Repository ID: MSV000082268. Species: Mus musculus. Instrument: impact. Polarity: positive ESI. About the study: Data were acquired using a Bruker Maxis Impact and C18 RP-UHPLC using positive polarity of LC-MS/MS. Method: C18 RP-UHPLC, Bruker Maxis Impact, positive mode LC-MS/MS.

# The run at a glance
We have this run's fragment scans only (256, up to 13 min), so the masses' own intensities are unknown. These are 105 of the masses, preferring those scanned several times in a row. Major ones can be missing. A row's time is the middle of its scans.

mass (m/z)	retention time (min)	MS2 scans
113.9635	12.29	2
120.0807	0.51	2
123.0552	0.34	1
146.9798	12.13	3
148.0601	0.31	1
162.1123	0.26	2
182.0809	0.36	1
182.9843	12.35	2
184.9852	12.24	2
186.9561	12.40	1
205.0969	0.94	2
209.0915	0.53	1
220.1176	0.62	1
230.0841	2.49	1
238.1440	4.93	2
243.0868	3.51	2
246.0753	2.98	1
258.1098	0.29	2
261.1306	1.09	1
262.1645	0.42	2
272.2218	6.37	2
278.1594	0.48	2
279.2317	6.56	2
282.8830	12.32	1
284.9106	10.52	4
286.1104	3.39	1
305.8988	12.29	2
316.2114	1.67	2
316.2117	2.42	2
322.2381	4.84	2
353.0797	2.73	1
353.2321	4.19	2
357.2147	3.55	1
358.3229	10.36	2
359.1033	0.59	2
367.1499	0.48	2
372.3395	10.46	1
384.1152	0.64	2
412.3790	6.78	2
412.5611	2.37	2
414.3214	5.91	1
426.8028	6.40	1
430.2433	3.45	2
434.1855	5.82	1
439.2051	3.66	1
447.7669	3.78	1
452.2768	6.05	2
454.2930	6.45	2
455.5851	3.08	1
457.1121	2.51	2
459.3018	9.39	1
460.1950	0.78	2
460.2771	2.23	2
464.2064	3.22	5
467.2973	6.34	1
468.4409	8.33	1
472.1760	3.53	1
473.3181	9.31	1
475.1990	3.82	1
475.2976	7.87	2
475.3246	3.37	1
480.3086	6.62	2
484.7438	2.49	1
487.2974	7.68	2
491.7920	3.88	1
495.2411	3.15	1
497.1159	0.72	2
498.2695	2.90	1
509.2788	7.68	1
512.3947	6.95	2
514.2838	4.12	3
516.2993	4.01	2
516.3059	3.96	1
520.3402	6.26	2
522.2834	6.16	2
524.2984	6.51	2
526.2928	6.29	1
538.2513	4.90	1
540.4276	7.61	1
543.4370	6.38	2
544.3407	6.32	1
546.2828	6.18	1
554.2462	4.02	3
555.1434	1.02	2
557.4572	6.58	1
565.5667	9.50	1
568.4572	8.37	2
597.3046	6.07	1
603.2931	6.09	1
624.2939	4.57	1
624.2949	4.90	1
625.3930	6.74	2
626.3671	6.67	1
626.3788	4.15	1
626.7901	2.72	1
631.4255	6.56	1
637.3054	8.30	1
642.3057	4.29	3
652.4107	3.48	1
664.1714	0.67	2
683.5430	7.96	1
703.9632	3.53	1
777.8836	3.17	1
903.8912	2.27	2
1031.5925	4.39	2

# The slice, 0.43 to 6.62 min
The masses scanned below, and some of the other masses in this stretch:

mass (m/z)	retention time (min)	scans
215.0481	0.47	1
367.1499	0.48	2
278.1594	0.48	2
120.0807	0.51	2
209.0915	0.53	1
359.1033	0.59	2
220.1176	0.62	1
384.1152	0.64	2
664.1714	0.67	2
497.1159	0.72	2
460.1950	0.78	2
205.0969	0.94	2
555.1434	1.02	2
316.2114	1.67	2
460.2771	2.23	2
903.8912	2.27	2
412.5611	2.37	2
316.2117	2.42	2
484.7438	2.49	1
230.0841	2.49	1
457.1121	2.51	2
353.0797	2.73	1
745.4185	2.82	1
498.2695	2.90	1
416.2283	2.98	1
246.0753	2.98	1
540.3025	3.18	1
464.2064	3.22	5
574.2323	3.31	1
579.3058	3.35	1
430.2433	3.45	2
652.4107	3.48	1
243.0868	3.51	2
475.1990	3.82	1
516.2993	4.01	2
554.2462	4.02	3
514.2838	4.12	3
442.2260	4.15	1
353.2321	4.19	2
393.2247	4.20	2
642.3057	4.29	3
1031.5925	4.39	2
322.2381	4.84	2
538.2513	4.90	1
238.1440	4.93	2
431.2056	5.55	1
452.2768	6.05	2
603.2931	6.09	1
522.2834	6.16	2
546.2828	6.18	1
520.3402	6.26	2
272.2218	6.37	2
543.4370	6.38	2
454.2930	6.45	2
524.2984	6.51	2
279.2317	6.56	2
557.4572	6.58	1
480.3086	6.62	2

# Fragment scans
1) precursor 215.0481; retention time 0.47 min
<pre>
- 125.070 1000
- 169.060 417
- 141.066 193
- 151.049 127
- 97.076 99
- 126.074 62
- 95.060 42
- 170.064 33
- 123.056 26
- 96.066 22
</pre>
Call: Peaks explained: 169.060 C7H9N2O3+, 141.066 C6H9N2O2+, 125.070 C6H9N2O+, 97.076 C5H9N2+. Ion formula probably C8H11N2O3S+. Estimated probability 0.80.

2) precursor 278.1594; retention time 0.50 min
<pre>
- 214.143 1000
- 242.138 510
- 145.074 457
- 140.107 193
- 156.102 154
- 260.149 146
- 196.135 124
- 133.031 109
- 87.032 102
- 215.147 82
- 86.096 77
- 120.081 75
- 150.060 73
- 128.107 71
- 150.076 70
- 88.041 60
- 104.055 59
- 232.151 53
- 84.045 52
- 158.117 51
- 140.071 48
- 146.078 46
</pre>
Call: Fragments: 242.138 C12H20NO4+, 214.143 C11H20NO3+, 156.102 C8H14NO2+, 140.107 C8H14NO+. Ion C12H24NO6+, likely [M+H]+ of C12H23NO6; structure open. Estimated probability 0.97.

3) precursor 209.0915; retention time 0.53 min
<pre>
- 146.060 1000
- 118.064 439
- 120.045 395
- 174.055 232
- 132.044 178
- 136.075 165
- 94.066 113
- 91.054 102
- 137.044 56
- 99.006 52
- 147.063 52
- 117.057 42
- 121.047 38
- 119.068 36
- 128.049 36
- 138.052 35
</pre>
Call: Assigned ions: 174.055 C10H8NO2+, 146.060 C9H8NO+, 120.045 C7H6NO+, 118.064 C8H8N+. Putatively Kynurenine (C10H12N2O3, [M+H]+): Nc1ccccc1C(=O)CC(N)C(=O)O

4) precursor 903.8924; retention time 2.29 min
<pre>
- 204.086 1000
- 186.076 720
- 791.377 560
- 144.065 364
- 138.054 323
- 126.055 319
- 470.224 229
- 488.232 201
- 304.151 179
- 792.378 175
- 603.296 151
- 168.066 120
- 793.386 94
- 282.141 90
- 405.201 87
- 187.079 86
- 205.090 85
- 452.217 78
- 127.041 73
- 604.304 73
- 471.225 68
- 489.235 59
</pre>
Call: By mass alone: 168.066 C8H10NO3+, 144.065 C6H10NO3+, 126.055 C6H8NO2+. No confident formula. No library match.

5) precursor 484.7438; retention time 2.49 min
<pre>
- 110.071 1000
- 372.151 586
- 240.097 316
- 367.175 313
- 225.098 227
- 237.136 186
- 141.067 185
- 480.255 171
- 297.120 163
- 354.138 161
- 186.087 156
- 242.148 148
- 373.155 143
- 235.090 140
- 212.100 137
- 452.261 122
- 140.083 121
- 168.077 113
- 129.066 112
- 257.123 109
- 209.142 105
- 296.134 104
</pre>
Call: By mass alone: 129.066 C5H9N2O2+, 110.071 C5H8N3+. Often a marker: 110.071 (histidine immonium); isomers are possible. No confident formula. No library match.

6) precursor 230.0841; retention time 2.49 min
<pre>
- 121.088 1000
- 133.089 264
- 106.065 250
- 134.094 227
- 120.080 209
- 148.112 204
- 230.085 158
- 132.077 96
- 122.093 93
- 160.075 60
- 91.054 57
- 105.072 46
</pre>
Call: Fragments: 148.112 C10H14N+, 120.080 C8H10N+, 106.065 C7H8N+. Ion C10H16NO3S+, likely [M+H]+ of C10H15NO3S; structure open. Estimated probability 0.94.
Structure candidates for C10H15NO3S [M+H]+, most likely first: 0.10 Cc1cccc(C)c1NCCS(=O)(=O)O (in silico); 0.06 Cc1ccc(N(C)CCS(=O)(=O)O)cc1 (in silico); 0.03 Cc1cccc(NCCS(=O)(=O)O)c1C (in silico); 0.81 something else

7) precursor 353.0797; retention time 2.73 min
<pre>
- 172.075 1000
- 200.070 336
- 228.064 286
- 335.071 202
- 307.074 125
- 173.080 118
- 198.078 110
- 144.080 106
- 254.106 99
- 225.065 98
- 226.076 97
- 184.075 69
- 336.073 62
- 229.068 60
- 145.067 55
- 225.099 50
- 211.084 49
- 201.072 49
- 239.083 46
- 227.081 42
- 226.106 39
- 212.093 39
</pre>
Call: Fragment formulas: 200.070 C12H10NO2+, 172.075 C11H10NO+. Ion formula probably C15H17N2O6S+. Estimated probability 0.50.

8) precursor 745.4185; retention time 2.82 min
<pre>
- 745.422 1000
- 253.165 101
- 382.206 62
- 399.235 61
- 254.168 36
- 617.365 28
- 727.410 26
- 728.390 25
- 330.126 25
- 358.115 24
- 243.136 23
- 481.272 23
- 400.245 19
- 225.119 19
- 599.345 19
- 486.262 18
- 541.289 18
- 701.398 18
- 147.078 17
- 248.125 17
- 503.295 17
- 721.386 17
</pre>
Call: Mass differences fit NH3 to 728.390, H2O to 727.410. No confident formula. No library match.

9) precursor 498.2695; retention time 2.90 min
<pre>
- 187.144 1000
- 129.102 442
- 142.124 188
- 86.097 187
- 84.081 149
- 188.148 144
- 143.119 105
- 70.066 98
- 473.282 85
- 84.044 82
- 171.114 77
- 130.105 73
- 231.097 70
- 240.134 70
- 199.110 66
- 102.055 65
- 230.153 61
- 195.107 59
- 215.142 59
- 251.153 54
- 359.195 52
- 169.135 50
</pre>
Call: By mass alone: 102.055 C4H8NO2+, 86.097 C5H12N+, 84.081 C5H10N+, 84.044 C4H6NO+. Often a marker: 86.097 (leucine or isoleucine immonium); isomers are possible. No confident formula. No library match.

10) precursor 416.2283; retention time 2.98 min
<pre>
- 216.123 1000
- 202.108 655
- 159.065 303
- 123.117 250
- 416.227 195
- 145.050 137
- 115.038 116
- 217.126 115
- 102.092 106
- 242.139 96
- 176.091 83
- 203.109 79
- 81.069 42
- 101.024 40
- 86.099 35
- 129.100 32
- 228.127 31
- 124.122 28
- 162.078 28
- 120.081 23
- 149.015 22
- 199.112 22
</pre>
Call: Assigned ions: 216.123 C10H18NO4+, 202.108 C9H16NO4+, 159.065 C7H11O4+. Ion C20H34NO8+, likely [M+H]+ of C20H33NO8; structure open. Estimated probability 0.98.
Structure candidates for C20H33NO8 [M+H]+, most likely first: 0.17 COC(=O)CCC(=O)OCCN1C(C)(C)CC(OC(=O)CCC(=O)O)CC1(C)C (in silico); 0.83 something else

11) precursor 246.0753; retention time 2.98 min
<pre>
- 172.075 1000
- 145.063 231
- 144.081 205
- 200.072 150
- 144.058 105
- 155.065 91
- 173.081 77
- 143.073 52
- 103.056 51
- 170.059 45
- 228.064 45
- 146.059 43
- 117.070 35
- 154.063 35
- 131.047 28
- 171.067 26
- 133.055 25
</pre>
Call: Mass differences fit C2H2O3 to 172.075. Assigned ions: 172.075 C11H10NO+, 170.059 C11H8NO+, 146.059 C9H8NO+, 144.081 C10H10N+. Ion formula probably C13H12NO4+. Estimated probability 0.76.
Structure candidates for C13H11NO4 [M+H]+, most likely first: 0.09 menadoxime, CC1=CC(=NOCC(=O)O)c2ccccc2C1=O; 0.06 Cc1ccccc1-c1cc(=O)c(O)c(C(=O)O)[nH]1; 0.85 something else

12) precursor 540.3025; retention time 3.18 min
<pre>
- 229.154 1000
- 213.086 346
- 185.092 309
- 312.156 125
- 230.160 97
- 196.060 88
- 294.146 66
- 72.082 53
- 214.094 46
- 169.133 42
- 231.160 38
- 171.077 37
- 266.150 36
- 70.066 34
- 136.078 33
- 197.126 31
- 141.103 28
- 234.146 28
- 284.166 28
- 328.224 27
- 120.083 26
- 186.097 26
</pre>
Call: Assigned ions: 229.154 C11H21N2O3+, 213.086 C9H13N2O4+. Ion C25H42N5O8+, likely [M+H]+ of C25H41N5O8; structure open. Estimated probability 0.98. Likely class: Carboxylic acids and derivatives.

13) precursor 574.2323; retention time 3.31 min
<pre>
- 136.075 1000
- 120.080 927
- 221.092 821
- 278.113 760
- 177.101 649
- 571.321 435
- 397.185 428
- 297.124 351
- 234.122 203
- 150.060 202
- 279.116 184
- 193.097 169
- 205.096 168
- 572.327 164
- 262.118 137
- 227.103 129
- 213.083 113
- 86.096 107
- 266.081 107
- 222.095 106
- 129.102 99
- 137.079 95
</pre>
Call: Characteristic ions: 136.075 tyrosine immonium, 120.080 phenylalanine immonium. Tentative: MET-enkephalin (C27H35N5O7S, [M+H]+), CSCCC(NC(=O)C(Cc1ccccc1)NC(=O)CNC(=O)CNC(=O)C(N)Cc1ccc(O)cc1)C(=O)O, or a close isomer.

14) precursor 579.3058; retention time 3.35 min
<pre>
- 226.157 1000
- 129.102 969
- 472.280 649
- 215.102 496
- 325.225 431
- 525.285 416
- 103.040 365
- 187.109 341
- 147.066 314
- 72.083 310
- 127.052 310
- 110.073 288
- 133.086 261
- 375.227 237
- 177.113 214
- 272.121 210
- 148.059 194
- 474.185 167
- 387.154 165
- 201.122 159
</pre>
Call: By mass alone: 133.086 C6H13O3+, 103.040 C4H7O3+. Often a marker: 133.086 (polyethylene glycol unit); isomers are possible. No confident formula. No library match.

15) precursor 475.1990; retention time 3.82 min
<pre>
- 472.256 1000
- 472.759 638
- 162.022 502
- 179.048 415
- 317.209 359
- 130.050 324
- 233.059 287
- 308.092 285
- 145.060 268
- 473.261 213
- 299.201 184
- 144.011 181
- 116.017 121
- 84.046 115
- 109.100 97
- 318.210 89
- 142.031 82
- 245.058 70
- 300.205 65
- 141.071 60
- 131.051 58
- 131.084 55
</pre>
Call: By mass alone: 130.050 C5H8NO3+, 109.100 C8H13+. No confident formula. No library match.

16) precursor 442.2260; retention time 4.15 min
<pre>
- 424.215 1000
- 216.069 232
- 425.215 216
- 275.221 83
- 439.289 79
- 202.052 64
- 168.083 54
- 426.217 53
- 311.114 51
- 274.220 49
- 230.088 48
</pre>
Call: Mass differences fit H2O to 424.215. Tentative formulas, best first: C22H36NO6S+, score 0.47. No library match.

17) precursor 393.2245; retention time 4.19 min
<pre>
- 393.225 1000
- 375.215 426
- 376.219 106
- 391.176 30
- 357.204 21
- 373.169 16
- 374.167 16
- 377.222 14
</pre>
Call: Mass differences fit H2O to 375.215. Tentative formulas, best first: C20H34NaO6+, score 0.57. The first would be C20H34O6 as [M+Na]+. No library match.

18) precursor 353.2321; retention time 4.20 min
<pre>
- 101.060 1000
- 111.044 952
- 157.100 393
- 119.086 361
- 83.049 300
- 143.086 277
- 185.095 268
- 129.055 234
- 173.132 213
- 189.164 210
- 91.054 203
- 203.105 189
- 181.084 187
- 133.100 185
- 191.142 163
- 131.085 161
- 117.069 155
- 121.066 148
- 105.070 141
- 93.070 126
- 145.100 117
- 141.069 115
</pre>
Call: Assigned ions: 157.100 C12H13+, 111.044 C6H7O2+, 101.060 C5H9O2+. Ion formula C20H33O5+; adduct and structure open. Estimated probability 1.00.

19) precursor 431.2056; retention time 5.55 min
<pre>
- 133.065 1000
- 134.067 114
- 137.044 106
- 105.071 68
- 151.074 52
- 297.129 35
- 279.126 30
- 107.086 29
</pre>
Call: Assigned product ions: 137.044 C4H9O5+, 133.065 C9H9O+, 105.071 C8H9+. Ion C24H31O7+, likely [M+H]+ of C24H30O7; structure open. Estimated probability 0.92.

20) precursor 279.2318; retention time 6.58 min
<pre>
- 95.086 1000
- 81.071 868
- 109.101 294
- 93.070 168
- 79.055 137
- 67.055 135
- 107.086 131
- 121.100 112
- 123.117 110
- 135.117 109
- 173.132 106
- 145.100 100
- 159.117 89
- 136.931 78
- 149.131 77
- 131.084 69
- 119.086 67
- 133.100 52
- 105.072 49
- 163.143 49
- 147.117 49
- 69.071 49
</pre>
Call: Assigned ions: 95.086 C7H11+, 81.071 C6H9+. Ion formula C18H31O2+; adduct and structure open. Estimated probability 1.00. Likely class: Fatty Acyls.

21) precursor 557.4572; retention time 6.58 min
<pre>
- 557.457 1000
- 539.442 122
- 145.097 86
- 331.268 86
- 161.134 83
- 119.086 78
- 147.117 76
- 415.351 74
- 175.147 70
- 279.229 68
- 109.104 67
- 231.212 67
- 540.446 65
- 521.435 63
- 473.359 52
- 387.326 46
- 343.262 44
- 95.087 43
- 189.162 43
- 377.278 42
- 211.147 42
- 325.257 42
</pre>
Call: Mass differences fit 2 H2O to 521.435. Assigned product ions: 147.117 C11H15+, 119.086 C9H11+. Ion formula probably C36H61O4+.

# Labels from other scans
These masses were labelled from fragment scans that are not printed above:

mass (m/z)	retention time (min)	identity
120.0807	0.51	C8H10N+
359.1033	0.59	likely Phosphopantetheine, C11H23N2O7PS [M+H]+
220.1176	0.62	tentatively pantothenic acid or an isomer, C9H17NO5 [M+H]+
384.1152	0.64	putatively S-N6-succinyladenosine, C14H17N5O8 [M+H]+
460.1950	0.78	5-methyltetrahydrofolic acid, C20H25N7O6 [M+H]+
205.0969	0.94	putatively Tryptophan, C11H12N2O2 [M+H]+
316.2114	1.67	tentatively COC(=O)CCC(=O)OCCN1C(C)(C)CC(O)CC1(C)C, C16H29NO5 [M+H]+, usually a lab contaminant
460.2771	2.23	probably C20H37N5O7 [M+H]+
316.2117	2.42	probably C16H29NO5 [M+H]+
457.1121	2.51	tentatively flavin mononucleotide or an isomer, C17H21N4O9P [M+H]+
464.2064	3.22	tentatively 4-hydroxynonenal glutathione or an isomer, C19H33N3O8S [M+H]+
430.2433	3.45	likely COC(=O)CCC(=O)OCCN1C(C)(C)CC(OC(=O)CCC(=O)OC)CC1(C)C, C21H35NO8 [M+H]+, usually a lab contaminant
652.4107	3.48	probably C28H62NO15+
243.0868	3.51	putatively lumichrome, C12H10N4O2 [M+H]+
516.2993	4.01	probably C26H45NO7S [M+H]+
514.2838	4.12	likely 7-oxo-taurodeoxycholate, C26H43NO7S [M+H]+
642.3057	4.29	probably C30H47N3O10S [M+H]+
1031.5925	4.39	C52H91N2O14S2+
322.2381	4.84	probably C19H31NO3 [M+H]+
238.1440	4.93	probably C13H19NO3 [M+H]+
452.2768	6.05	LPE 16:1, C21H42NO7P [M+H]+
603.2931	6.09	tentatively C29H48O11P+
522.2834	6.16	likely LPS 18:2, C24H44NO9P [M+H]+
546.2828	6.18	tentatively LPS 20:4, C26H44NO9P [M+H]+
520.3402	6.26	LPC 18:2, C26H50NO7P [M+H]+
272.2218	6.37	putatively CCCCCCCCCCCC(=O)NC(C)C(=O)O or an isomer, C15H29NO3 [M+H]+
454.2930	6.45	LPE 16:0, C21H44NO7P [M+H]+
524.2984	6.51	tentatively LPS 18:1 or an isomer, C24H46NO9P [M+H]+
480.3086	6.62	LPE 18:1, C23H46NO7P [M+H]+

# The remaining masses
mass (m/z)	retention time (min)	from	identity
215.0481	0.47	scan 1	tentatively C8H11N2O3S+
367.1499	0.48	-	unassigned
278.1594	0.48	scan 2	probably C12H23NO6 [M+H]+
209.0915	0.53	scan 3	putatively Kynurenine, C10H12N2O3 [M+H]+
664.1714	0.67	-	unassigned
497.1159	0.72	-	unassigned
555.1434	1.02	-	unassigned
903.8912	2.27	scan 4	unassigned
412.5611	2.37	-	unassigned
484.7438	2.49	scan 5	unassigned
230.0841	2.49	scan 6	probably C10H15NO3S [M+H]+
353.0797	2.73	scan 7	tentatively C15H17N2O6S+
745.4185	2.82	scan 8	unassigned
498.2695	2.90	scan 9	unassigned
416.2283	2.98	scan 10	probably C20H33NO8 [M+H]+
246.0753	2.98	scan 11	tentatively C13H12NO4+
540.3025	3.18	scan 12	probably C25H41N5O8 [M+H]+
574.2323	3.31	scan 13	tentatively MET-enkephalin or an isomer, C27H35N5O7S [M+H]+
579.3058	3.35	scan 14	unassigned
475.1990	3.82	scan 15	unassigned
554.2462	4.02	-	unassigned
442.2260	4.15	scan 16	unassigned
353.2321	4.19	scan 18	C20H33O5+
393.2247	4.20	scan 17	unassigned
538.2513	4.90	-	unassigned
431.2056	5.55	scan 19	probably C24H30O7 [M+H]+
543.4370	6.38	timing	probably [2M+H]+ of the molecule that gives 272.2218 (putatively CCCCCCCCCCCC(=O)NC(C)C(=O)O or an isomer)
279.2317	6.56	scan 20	C18H31O2+
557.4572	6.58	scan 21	tentatively C36H61O4+

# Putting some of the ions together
- At 6.37 min, 2 masses probably come from one molecule, putatively CCCCCCCCCCCC(=O)NC(C)C(=O)O or an isomer (C15H29NO3): 272.2218 [M+H]+ and 543.4370 [2M+H]+.